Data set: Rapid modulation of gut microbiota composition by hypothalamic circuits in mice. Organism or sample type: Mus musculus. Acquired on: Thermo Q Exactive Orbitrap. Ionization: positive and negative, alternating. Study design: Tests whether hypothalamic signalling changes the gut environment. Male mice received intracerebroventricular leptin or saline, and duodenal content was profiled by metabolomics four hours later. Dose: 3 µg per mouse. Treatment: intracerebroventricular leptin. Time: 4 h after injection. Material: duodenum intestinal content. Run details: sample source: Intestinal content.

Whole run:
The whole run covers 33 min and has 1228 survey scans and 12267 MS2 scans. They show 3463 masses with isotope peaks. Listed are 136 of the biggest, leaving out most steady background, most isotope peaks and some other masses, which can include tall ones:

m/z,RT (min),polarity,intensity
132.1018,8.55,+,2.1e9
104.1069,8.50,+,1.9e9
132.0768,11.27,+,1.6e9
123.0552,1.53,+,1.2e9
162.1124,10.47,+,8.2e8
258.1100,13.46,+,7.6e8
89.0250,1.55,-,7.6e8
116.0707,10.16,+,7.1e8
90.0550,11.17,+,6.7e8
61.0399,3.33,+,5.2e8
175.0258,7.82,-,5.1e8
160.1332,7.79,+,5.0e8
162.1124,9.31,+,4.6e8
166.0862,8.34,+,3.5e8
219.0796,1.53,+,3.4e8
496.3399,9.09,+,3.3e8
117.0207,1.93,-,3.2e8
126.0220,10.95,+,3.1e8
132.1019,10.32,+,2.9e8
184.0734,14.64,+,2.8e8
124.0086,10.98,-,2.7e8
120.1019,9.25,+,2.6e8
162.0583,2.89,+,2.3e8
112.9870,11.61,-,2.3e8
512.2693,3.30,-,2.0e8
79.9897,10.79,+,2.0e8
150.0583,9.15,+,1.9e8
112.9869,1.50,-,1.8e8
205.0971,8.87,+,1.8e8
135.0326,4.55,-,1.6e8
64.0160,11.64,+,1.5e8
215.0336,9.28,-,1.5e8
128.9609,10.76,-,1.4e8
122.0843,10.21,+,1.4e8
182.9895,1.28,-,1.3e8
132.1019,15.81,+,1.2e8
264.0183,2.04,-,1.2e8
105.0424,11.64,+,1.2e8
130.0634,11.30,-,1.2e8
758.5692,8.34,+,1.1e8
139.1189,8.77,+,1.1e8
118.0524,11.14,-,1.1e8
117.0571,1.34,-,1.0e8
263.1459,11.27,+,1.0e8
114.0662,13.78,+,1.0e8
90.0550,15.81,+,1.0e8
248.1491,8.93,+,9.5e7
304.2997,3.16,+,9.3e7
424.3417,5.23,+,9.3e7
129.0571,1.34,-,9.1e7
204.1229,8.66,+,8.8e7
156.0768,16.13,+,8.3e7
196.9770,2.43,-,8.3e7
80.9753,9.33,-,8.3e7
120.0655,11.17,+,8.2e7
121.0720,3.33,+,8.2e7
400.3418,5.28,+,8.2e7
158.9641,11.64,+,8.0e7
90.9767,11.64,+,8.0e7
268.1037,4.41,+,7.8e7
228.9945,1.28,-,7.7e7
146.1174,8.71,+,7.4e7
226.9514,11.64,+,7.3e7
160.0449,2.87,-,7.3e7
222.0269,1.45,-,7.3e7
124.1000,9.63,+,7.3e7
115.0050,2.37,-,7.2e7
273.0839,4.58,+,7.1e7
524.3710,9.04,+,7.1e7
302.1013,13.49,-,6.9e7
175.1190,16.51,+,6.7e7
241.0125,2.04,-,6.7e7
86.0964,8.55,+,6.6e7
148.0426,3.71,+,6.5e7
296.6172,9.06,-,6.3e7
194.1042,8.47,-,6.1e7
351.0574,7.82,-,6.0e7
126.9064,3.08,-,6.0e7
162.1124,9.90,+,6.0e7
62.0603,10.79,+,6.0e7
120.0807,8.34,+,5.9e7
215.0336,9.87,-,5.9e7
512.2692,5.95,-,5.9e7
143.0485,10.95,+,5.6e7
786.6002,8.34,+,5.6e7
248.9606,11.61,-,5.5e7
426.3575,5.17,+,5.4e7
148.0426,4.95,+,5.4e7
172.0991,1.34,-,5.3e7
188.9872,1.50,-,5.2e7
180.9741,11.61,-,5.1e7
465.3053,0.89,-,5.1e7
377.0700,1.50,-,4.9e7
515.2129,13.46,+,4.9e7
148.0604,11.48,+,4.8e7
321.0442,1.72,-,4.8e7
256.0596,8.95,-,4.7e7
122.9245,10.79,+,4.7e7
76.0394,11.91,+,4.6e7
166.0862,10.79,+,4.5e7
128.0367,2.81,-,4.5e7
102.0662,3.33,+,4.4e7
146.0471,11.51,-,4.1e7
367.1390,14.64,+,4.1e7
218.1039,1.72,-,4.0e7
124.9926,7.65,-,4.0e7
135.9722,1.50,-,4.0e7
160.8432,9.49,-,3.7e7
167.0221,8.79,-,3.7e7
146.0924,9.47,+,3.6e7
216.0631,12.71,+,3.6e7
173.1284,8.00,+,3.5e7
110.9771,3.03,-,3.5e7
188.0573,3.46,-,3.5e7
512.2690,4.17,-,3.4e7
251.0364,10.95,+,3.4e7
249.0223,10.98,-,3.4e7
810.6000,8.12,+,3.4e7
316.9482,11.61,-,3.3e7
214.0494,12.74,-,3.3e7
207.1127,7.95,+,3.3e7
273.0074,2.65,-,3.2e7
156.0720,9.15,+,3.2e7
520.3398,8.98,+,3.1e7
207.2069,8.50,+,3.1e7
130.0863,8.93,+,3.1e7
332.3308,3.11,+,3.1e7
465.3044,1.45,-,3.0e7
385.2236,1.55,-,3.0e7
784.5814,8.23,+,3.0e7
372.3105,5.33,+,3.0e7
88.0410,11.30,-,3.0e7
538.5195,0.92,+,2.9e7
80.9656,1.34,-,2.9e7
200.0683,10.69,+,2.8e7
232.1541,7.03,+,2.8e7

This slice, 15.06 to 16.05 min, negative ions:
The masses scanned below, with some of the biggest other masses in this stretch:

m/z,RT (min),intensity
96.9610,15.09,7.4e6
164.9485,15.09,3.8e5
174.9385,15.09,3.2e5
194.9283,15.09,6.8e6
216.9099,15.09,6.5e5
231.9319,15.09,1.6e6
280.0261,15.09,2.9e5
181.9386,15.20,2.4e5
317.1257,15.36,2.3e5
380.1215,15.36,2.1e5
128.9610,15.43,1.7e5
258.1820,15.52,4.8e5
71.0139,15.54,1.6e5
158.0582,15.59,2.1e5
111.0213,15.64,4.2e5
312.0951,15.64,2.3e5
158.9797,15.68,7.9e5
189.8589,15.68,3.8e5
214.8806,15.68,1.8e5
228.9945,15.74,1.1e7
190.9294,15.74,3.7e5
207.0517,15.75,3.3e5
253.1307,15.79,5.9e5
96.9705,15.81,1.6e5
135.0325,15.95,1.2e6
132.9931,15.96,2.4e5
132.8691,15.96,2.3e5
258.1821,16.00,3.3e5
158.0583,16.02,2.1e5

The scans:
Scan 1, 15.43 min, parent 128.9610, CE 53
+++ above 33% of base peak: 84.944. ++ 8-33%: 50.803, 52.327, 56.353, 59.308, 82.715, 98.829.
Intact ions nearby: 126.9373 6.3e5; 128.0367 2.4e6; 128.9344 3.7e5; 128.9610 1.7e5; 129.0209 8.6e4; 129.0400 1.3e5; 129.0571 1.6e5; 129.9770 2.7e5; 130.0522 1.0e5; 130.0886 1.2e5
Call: Reads as inorganic or metal-containing ion. A better scan would help confirm this. The spectrum may be mixed.

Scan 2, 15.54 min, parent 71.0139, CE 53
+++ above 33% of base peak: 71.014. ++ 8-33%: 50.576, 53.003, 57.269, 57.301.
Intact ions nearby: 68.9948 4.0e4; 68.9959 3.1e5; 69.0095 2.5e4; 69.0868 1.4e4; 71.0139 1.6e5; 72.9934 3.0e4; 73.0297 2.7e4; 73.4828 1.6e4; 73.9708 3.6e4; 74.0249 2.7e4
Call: The ion is C3H3O2-. A better scan would help confirm this.

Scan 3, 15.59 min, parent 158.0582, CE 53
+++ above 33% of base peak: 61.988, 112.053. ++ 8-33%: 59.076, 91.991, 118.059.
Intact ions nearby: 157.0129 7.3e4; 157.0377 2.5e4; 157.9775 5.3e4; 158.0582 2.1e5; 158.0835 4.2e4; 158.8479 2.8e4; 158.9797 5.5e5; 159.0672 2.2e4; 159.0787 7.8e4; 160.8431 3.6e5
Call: Ion formula probably C3H13NO4P-.

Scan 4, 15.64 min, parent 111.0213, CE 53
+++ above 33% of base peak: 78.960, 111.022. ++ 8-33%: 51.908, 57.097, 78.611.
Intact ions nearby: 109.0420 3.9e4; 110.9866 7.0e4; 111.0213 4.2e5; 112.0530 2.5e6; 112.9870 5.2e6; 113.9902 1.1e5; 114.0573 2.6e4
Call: Reads as inorganic or metal-containing ion. A better scan would help confirm this.

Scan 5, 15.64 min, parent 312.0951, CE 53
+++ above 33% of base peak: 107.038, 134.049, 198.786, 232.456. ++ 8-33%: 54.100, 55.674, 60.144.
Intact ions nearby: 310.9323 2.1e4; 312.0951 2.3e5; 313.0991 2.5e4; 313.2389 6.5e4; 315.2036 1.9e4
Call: Ion formula probably C11H14N5O6-. Some main peaks are unassigned, so the spectrum may be mixed.

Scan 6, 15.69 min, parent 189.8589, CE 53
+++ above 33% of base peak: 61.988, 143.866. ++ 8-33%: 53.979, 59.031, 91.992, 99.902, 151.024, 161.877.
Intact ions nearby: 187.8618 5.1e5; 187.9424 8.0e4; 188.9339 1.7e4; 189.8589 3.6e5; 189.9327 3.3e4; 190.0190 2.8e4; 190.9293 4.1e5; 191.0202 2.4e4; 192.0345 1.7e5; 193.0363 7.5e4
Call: Reads as inorganic or metal-containing ion. A better scan would help confirm this.

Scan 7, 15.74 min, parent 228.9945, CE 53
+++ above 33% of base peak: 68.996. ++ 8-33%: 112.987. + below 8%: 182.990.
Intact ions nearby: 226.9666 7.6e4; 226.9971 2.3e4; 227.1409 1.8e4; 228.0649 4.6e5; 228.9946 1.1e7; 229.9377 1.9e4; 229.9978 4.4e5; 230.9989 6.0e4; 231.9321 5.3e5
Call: Ion formula probably C4H3F6O4-.
Fragment ions: 182.990 = C3HF6O2- (CH2O2 lost); 68.996 = CF3-

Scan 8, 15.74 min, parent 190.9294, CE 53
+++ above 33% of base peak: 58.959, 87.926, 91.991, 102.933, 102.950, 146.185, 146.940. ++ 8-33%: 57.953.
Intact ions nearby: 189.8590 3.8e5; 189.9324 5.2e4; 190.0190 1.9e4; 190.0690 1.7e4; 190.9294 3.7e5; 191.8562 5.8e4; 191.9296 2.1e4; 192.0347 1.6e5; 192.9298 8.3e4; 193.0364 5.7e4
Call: Reads as inorganic or metal-containing ion.

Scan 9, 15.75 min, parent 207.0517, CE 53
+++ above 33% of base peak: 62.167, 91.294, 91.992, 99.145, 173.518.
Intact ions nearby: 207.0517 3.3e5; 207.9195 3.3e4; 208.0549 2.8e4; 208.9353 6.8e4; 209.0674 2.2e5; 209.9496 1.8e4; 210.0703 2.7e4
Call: Ion formula probably C7H11O7-. A better scan would help confirm this. Some main peaks are unassigned, so the spectrum may be mixed.

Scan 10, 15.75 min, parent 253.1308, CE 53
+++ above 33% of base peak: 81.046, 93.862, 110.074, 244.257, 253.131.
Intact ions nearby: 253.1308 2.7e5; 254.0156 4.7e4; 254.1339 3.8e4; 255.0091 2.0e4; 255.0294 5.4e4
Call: Likely formula C11H18N4O3 ([M-H]-, ion C11H17N4O3-). A better scan would help confirm this.
Fragment ions: 253.131 = C11H17N4O3- precursor; 81.046 = C4H5N2-

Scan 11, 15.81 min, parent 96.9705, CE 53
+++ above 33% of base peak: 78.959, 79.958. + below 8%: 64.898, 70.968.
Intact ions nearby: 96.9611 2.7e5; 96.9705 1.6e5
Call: Reads as inorganic or metal-containing ion. The spectrum may be mixed.

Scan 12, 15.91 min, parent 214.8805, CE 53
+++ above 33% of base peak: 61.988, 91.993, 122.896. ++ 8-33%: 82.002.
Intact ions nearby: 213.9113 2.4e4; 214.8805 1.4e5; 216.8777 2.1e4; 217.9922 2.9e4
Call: Reads as inorganic or metal-containing ion. A better scan would help confirm this.

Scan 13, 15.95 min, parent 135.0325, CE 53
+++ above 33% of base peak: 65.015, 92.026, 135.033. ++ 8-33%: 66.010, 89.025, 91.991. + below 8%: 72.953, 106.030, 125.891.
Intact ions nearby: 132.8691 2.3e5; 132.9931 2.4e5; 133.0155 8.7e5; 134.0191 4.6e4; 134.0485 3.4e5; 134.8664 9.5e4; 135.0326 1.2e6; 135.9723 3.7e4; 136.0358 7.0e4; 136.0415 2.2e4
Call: Neutral losses: HNCO to 92.026. By mass alone: 106.030 C6H4NO-.

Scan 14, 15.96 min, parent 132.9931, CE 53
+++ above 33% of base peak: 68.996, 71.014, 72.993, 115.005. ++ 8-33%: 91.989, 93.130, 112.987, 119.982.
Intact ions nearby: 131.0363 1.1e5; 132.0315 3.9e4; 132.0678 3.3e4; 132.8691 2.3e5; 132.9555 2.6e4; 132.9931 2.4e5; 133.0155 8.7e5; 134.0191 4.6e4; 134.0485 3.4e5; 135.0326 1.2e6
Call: Neutral losses: HF to 112.987. By mass alone: 71.014 C3H3O2-. The spectrum may be mixed.

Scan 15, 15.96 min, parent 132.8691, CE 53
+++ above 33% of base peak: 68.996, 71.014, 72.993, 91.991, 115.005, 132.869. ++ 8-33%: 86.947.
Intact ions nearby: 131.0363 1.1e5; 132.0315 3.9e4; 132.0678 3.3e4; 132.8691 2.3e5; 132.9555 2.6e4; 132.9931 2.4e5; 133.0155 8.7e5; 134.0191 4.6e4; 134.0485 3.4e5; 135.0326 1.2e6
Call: Unknown. The spectrum may be mixed.

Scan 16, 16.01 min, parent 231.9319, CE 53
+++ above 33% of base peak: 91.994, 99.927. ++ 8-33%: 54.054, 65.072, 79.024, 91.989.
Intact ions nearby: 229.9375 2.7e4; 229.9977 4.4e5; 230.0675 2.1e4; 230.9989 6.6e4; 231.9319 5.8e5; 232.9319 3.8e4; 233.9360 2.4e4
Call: Reads as inorganic or metal-containing ion. A better scan would help confirm this.

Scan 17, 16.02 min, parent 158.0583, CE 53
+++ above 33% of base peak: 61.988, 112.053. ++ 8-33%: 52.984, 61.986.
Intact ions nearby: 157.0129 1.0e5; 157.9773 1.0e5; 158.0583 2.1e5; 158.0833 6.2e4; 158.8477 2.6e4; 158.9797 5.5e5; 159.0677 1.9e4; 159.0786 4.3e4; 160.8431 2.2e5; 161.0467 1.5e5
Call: Ion formula probably C3H13NO4P-. A better scan would help confirm this.

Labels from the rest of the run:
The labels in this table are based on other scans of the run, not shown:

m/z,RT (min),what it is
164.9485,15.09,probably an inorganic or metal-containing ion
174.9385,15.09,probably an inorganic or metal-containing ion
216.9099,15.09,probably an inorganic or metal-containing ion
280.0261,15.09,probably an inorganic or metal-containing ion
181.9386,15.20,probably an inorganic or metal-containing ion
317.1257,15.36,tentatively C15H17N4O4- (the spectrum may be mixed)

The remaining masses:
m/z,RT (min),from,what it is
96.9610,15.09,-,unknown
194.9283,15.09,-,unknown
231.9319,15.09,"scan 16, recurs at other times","probably an inorganic or metal-containing ion (perhaps background, or a peak's tail)"
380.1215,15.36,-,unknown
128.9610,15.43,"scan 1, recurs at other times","probably an inorganic or metal-containing ion (perhaps background, or a peak's tail)"
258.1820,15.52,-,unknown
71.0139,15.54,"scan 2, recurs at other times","probably C3H3O2- (perhaps background, or a peak's tail)"
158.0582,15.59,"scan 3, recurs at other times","tentatively C3H13NO4P- (perhaps background, or a peak's tail)"
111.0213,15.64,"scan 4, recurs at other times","probably an inorganic or metal-containing ion (perhaps background, or a peak's tail)"
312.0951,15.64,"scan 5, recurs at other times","tentatively C11H14N5O6- (the spectrum may be mixed) (perhaps background, or a peak's tail)"
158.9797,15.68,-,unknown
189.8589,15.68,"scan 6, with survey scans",probably an isotope peak of 187.8618
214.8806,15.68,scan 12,probably an inorganic or metal-containing ion
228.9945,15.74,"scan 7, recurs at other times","tentatively C4H3F6O4- (perhaps background, or a peak's tail)"
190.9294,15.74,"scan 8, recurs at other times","probably an inorganic or metal-containing ion (perhaps background, or a peak's tail)"
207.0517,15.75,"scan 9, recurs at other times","tentatively C7H11O7- (the spectrum may be mixed) (perhaps background, or a peak's tail)"
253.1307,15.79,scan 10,probably C11H18N4O3 [M-H]-
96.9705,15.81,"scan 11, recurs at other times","probably an inorganic or metal-containing ion (perhaps background, or a peak's tail)"
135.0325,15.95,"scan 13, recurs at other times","unknown (perhaps background, or a peak's tail)"
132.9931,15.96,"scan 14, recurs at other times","unknown (perhaps background, or a peak's tail)"
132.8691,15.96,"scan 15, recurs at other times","unknown (perhaps background, or a peak's tail)"
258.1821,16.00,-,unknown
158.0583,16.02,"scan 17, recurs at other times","tentatively C3H13NO4P- (perhaps background, or a peak's tail)"